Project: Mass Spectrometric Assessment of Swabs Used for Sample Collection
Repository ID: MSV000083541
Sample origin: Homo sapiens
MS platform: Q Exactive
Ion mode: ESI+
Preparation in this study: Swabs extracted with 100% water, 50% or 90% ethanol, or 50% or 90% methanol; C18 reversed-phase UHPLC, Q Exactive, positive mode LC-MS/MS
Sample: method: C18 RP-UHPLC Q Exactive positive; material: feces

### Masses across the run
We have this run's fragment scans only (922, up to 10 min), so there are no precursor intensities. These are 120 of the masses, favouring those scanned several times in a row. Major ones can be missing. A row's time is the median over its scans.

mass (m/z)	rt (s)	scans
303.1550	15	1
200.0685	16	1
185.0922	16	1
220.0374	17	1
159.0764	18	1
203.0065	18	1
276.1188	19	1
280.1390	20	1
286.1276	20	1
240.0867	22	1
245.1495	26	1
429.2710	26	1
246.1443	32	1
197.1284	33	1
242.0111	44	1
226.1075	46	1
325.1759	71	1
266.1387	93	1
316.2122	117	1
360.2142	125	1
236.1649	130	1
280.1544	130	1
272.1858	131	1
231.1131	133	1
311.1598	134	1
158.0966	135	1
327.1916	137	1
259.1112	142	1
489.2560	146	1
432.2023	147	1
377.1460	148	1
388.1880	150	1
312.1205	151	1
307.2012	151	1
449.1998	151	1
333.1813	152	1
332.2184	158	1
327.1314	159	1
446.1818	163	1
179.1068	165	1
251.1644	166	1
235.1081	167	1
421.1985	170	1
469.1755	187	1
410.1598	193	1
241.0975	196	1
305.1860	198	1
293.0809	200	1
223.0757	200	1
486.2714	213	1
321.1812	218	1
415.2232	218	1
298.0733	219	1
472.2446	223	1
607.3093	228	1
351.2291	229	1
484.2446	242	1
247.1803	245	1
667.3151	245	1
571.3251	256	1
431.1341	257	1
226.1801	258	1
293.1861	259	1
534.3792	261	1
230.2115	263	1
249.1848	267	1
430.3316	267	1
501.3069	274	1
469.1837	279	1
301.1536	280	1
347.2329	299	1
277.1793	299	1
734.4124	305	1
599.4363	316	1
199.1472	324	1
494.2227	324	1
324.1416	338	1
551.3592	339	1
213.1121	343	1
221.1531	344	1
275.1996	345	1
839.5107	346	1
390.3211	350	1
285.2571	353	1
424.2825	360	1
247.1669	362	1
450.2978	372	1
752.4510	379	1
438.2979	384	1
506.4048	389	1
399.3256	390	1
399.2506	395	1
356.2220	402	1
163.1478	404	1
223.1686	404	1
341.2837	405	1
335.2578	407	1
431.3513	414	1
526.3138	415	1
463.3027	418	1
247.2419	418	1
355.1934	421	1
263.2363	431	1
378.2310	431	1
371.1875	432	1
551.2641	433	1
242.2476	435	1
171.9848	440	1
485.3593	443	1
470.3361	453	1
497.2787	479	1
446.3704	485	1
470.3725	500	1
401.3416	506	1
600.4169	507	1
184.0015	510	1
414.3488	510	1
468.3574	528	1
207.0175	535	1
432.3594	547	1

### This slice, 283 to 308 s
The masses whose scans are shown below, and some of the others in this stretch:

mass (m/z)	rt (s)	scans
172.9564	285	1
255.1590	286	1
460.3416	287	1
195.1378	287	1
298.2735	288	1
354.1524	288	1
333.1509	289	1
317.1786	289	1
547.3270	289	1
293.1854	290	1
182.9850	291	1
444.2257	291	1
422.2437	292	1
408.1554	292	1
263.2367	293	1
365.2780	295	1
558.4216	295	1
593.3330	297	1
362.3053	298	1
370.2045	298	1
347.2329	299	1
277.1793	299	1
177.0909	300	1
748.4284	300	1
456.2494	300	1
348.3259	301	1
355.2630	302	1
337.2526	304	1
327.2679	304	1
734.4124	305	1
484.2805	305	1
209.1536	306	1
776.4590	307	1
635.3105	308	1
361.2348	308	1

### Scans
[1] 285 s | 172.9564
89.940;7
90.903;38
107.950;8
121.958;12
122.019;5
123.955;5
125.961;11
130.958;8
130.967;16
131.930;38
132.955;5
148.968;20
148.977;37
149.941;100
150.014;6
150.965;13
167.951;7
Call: Reads as inorganic or metal-containing ion. (p = 0.80)

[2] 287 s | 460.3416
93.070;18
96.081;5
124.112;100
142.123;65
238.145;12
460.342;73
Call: Composition C28H46NO4+; not identified further. (p = 0.98).
Peak formulas, by exact mass: m/z 460.342 C28H46NO4+ (precursor); m/z 238.145 C13H20NO3+; m/z 142.123 C8H16NO+; m/z 124.112 C8H14N+; m/z 96.081 C6H10N+; m/z 93.070 C7H9+

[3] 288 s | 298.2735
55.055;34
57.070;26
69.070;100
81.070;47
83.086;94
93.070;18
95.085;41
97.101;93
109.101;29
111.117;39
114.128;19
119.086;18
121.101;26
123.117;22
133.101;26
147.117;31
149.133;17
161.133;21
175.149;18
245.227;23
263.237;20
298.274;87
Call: Composition C18H36NO2+; not identified further. (p = 1.00).
Peak formulas, by exact mass: m/z 298.274 C18H36NO2+ (precursor); m/z 263.237 C18H31O+ (loss of H2O + NH3); m/z 245.227 C18H29+ (loss of 2 H2O + NH3); m/z 161.133 C12H17+; m/z 149.133 C11H17+; m/z 147.117 C11H15+; m/z 133.101 C10H13+; m/z 123.117 C9H15+; m/z 121.101 C9H13+; m/z 119.086 C9H11+; m/z 114.128 C7H16N+; m/z 111.117 C8H15+; m/z 109.101 C8H13+; m/z 97.101 C7H13+; m/z 95.085 C7H11+; m/z 93.070 C7H9+; m/z 83.086 C6H11+; m/z 81.070 C6H9+; m/z 69.070 C5H9+; m/z 57.070 C4H9+; m/z 55.055 C4H7+

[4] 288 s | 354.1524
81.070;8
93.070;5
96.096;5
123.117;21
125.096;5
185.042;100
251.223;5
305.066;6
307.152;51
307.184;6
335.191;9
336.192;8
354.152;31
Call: Tentative composition C15H25NNaO7+. (p = 0.51).
Peak formulas, by exact mass: m/z 354.152 C15H25NNaO7+ (precursor); m/z 185.042 C6H10NaO5+; m/z 125.096 C8H13O+; m/z 123.117 C9H15+; m/z 93.070 C7H9+; m/z 81.070 C6H9+

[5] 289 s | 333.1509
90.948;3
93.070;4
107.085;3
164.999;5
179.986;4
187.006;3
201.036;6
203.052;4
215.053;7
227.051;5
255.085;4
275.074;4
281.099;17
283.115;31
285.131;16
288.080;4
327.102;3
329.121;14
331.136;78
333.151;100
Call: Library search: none. Candidate ion formulas, none certain: C19H25O3S+ 0.09. By mass alone: 93.070 C7H9+.

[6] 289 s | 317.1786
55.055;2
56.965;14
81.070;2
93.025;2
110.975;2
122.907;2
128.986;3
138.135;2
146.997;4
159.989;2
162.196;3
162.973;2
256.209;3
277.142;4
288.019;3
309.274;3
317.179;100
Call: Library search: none. No formula scored well. By mass alone: 81.070 C6H9+, 55.055 C4H7+.

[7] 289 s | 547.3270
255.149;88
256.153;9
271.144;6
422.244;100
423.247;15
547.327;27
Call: Ion C32H43N4O4+, likely [M+H]+ of C32H42N4O4; structure open. (p = 0.80).
Peak formulas, by exact mass: m/z 547.327 C32H43N4O4+ (precursor); m/z 422.244 C25H32N3O3+; m/z 271.144 C16H19N2O2+; m/z 255.149 C16H19N2O+

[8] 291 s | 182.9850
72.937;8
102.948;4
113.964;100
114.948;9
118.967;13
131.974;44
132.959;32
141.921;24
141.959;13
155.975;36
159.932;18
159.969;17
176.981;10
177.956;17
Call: Reads as inorganic or metal-containing ion. (p = 0.80)

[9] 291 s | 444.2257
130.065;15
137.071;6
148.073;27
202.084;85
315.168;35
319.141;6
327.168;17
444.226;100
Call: Tentative composition C25H31N3NaO3+. (p = 0.89).
Peak formulas, by exact mass: m/z 444.226 C25H31N3NaO3+ (precursor); m/z 327.168 C17H24N2NaO3+; m/z 315.168 C16H24N2NaO3+; m/z 202.084 C10H13NNaO2+; m/z 148.073 C7H11NNaO+; m/z 137.071 C7H9N2O+; m/z 130.065 C9H8N+

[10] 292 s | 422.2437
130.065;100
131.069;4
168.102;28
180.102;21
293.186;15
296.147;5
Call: Ion C25H32N3O3+, likely [M+H]+ of C25H31N3O3; structure open. (p = 0.90).
Peak formulas, by exact mass: m/z 293.186 C16H25N2O3+; m/z 180.102 C10H14NO2+; m/z 168.102 C9H14NO2+; m/z 130.065 C9H8N+

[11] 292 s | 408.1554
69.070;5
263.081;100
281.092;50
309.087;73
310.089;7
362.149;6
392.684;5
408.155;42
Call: Ion C22H22N3O5+, likely [M+H]+ of C22H21N3O5; structure open. (p = 0.95).
Peak formulas, by exact mass: m/z 408.155 C22H22N3O5+ (precursor); m/z 362.149 C21H20N3O3+ (loss of CH2O2); m/z 309.087 C17H13N2O4+ (loss of C5H9NO); m/z 281.092 C16H13N2O3+; m/z 263.081 C16H11N2O2+; m/z 69.070 C5H9+
Possible structures for C22H21N3O5 [M+H]+ (probability): CC(C)C(NC(=O)c1cc2c([nH]c3ccccc32)c(-c2ccc(CO)o2)n1)C(=O)O (in silico) (0.23); something else (0.77)

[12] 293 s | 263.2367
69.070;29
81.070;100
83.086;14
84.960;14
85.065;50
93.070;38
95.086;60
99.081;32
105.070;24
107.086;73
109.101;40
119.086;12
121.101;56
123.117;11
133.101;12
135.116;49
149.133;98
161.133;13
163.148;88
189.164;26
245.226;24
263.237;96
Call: Composition C18H31O+; not identified further. (p = 1.00).
Peak formulas, by exact mass: m/z 263.237 C18H31O+ (precursor); m/z 245.226 C18H29+ (loss of H2O); m/z 189.164 C14H21+ (loss of C4H10O); m/z 163.148 C12H19+; m/z 161.133 C12H17+; m/z 149.133 C11H17+; m/z 135.116 C10H15+; m/z 133.101 C10H13+; m/z 123.117 C9H15+; m/z 121.101 C9H13+; m/z 119.086 C9H11+; m/z 109.101 C8H13+; m/z 107.086 C8H11+; m/z 105.070 C8H9+; m/z 99.081 C6H11O+; m/z 95.086 C7H11+; m/z 93.070 C7H9+; m/z 85.065 C5H9O+; m/z 83.086 C6H11+; m/z 81.070 C6H9+; m/z 69.070 C5H9+

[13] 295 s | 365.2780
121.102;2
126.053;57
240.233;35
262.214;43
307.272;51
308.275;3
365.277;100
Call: Lauramidopropyl betaine, CCCCCCCCCCCC(=O)NCCC[N+](C)(C)CC(=O)[O-] or a close isomer (C19H38N2O3, [M+Na]+). (p = 0.94).
Peak formulas, by exact mass: m/z 365.277 C19H38N2NaO3+ (precursor); m/z 307.272 C17H36N2NaO+ (loss of C2H2O2); m/z 262.214 C15H29NNaO+; m/z 240.233 C15H30NO+; m/z 126.053 C4H9NNaO2+; m/z 121.102 C9H13+

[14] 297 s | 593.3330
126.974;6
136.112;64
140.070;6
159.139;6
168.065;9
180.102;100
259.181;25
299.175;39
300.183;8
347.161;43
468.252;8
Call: [M+H]+ of C33H44N4O6; best candidate, uncertain: Urobilinogen, CCC1=C(C)C(Cc2[nH]c(Cc3[nH]c(CC4NC(=O)C(C)=C4CC)c(C)c3CCC(=O)O)c(CCC(=O)O)c2C)NC1=O. (p = 0.60). Class: Tetrapyrroles and derivatives.
Peak formulas, by exact mass: m/z 468.252 C31H34NO3+; m/z 347.161 C18H23N2O5+; m/z 299.175 C18H23N2O2+; m/z 259.181 C16H23N2O+; m/z 180.102 C10H14NO2+; m/z 168.065 C8H10NO3+; m/z 159.139 C9H19O2+; m/z 136.112 C9H14N+
Possible structures for C33H44N4O6 [M+H]+ (probability): Urobilinogen, CCC1=C(C)C(Cc2[nH]c(Cc3[nH]c(CC4NC(=O)C(C)=C4CC)c(C)c3CCC(=O)O)c(CCC(=O)O)c2C)NC1=O (0.60); CCC1=C(C)C(Cc2[nH]c(Cc3[nH]c(CC4NC(=O)C(CC)=C4C)c(C)c3CCC(=O)O)c(CCC(=O)O)c2C)NC1=O (0.08); something else (0.32)

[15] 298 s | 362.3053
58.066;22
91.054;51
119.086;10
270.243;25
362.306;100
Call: Composition C23H40NO2+; not identified further. (p = 1.00).
Peak formulas, by exact mass: m/z 362.306 C23H40NO2+ (precursor); m/z 270.243 C16H32NO2+ (loss of C7H8); m/z 119.086 C9H11+; m/z 91.054 C7H7+; m/z 58.066 C3H8N+

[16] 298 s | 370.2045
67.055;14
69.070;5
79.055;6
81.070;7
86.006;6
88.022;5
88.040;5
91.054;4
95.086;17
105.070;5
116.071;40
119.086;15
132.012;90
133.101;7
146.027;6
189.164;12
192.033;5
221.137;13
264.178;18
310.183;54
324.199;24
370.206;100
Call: Ion C19H32NO4S+, likely [M+H]+ of C19H31NO4S; structure open. (p = 0.88). Class: Carboxylic acids and derivatives.
Peak formulas, by exact mass: m/z 370.206 C19H32NO4S+ (precursor); m/z 324.199 C18H30NO2S+ (loss of CH2O2); m/z 310.183 C17H28NO2S+ (loss of C2H4O2); m/z 264.178 C16H26NS+; m/z 192.033 C6H10NO4S+; m/z 189.164 C14H21+; m/z 146.027 C5H8NO2S+; m/z 133.101 C10H13+; m/z 132.012 C4H6NO2S+; m/z 119.086 C9H11+; m/z 116.071 C5H10NO2+; m/z 105.070 C8H9+; m/z 95.086 C7H11+; m/z 91.054 C7H7+; m/z 88.040 C3H6NO2+; m/z 88.022 C3H6NS+; m/z 86.006 C3H4NS+; m/z 81.070 C6H9+; m/z 79.055 C6H7+; m/z 69.070 C5H9+; m/z 67.055 C5H7+

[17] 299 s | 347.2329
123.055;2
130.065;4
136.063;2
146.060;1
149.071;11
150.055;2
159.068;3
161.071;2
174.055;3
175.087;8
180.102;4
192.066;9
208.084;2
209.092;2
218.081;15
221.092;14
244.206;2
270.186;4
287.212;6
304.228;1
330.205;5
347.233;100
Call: Ion C20H31N2O3+, likely [M+H]+ of C20H30N2O3; structure open. (p = 0.90).
Peak formulas, by exact mass: m/z 347.233 C20H31N2O3+ (precursor); m/z 304.228 C19H30NO2+ (loss of HNCO); m/z 287.212 C18H27N2O+ (loss of C2H4O2); m/z 270.186 C18H24NO+ (loss of C2H7NO2); m/z 244.206 C17H26N+; m/z 221.092 C11H13N2O3+; m/z 218.081 C12H12NO3+; m/z 209.092 C10H13N2O3+; m/z 208.084 C10H12N2O3+•; m/z 192.066 C10H10NO3+; m/z 180.102 C10H14NO2+; m/z 175.087 C10H11N2O+; m/z 174.055 C10H8NO2+; m/z 161.071 C9H9N2O+; m/z 159.068 C10H9NO+•; m/z 150.055 C8H8NO2+; m/z 149.071 C8H9N2O+; m/z 146.060 C9H8NO+; m/z 136.063 C7H8N2O+•; m/z 130.065 C9H8N+; m/z 123.055 C6H7N2O+

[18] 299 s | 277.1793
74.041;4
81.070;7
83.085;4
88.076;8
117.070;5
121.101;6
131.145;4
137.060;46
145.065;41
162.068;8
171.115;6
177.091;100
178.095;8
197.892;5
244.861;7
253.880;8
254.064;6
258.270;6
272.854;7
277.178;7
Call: Likely 6-Gingerol, CCCCCC(O)CC(=O)CCc1ccc(O)c(OC)c1 (C17H26O4, [M+H-H2O]+). (p = 0.73). Class: Phenols.
Peak formulas, by exact mass: m/z 277.178 C17H25O3+ (precursor); m/z 177.091 C11H13O2+; m/z 145.065 C10H9O+; m/z 137.060 C8H9O2+; m/z 121.101 C9H13+; m/z 117.070 C9H9+; m/z 83.085 C6H11+; m/z 81.070 C6H9+
Possible structures for C17H26O4 [M+H-H2O]+ (probability): 6-Gingerol, CCCCCC(O)CC(=O)CCc1ccc(O)c(OC)c1 (0.73); something else (0.27)

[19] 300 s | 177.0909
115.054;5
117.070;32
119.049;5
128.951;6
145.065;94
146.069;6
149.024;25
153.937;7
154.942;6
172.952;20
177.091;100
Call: Tentative composition C11H13O2+. This ion alone may not settle the call. (p = 0.87).
Peak formulas, by exact mass: m/z 177.091 C11H13O2+ (precursor); m/z 145.065 C10H9O+ (loss of CH4O); m/z 119.049 C8H7O+ (loss of C3H6O); m/z 117.070 C9H9+ (loss of C2H4O2); m/z 115.054 C9H7+ (loss of C2H6O2)

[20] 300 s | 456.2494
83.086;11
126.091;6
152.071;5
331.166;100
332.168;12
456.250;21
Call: Tentative composition C25H34N3O5+. (p = 0.78).
Peak formulas, by exact mass: m/z 456.250 C25H34N3O5+ (precursor); m/z 331.166 C18H23N2O4+; m/z 152.071 C8H10NO2+; m/z 126.091 C7H12NO+; m/z 83.086 C6H11+

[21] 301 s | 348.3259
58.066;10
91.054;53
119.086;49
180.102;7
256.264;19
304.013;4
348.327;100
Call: Composition C23H42NO+; not identified further. (p = 1.00).
Peak formulas, by exact mass: m/z 348.327 C23H42NO+ (precursor); m/z 256.264 C16H34NO+ (loss of C7H8); m/z 119.086 C9H11+; m/z 91.054 C7H7+; m/z 58.066 C3H8N+

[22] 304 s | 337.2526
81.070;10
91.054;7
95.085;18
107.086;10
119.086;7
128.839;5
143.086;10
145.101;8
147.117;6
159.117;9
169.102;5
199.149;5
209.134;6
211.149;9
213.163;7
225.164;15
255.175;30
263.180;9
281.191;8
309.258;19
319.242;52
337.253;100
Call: Composition C24H33O+; not identified further. (p = 0.96).
Peak formulas, by exact mass: m/z 337.253 C24H33O+ (precursor); m/z 319.242 C24H31+ (loss of H2O); m/z 309.258 C23H33+ (loss of CO); m/z 281.191 C20H25O+ (loss of C4H8); m/z 263.180 C20H23+ (loss of C4H10O); m/z 255.175 C18H23O+ (loss of C6H10); m/z 225.164 C17H21+; m/z 213.163 C16H21+; m/z 211.149 C16H19+; m/z 199.149 C15H19+; m/z 169.102 C13H13+; m/z 159.117 C12H15+; m/z 147.117 C11H15+; m/z 145.101 C11H13+; m/z 143.086 C11H11+; m/z 119.086 C9H11+; m/z 107.086 C8H11+; m/z 95.085 C7H11+; m/z 91.054 C7H7+; m/z 81.070 C6H9+

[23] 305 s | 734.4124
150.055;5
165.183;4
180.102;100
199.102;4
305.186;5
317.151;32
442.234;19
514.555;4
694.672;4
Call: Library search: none. Candidate ion formulas, none certain: C34H67NNaO10P2+ 0.21.

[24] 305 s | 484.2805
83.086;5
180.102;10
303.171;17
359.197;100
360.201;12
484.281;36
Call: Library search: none. Candidate ion formulas, none certain: C27H38N3O5+ 0.36.

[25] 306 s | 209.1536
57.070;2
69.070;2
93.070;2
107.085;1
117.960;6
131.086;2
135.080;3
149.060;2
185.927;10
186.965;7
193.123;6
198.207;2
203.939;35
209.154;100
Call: Reads as inorganic or metal-containing ion. (p = 0.80)

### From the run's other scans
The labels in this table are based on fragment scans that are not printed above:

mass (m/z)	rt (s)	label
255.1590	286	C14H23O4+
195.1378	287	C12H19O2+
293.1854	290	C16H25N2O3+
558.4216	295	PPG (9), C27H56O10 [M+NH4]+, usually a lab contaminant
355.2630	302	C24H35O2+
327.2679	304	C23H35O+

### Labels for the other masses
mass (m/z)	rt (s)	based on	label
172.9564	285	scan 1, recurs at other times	probably an inorganic or metal-containing ion (perhaps background, or a peak's tail)
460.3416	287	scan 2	C28H46NO4+
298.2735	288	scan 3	C18H36NO2+
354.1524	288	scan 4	tentatively C15H25NNaO7+
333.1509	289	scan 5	no label
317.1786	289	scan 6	no label
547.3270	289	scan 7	probably C32H42N4O4 [M+H]+
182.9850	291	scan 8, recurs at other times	probably an inorganic or metal-containing ion (perhaps background, or a peak's tail)
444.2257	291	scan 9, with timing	probably [M+Na]+ of the molecule that gives 422.2437 (C25H31N3O3)
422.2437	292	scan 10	probably C25H31N3O3 [M+H]+
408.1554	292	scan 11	probably C22H21N3O5 [M+H]+
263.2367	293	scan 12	C18H31O+
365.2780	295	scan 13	Lauramidopropyl betaine or an isomer, C19H38N2O3 [M+Na]+, usually a lab contaminant
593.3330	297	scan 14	tentatively Urobilinogen, C33H44N4O6 [M+H]+
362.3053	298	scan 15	C23H40NO2+
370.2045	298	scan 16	probably C19H31NO4S [M+H]+
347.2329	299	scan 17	probably C20H30N2O3 [M+H]+
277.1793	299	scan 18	likely 6-Gingerol, C17H26O4 [M+H-H2O]+
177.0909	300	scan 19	tentatively C11H13O2+
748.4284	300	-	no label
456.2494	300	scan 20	tentatively C25H34N3O5+
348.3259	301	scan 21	C23H42NO+
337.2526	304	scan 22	C24H33O+
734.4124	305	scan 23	no label
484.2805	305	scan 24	no label
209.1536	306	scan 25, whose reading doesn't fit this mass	no label
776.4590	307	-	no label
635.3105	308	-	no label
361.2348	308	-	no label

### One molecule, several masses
- At 292 s, 2 masses probably come from one molecule, C25H31N3O3: 422.2437 [M+H]+ and 444.2257 [M+Na]+.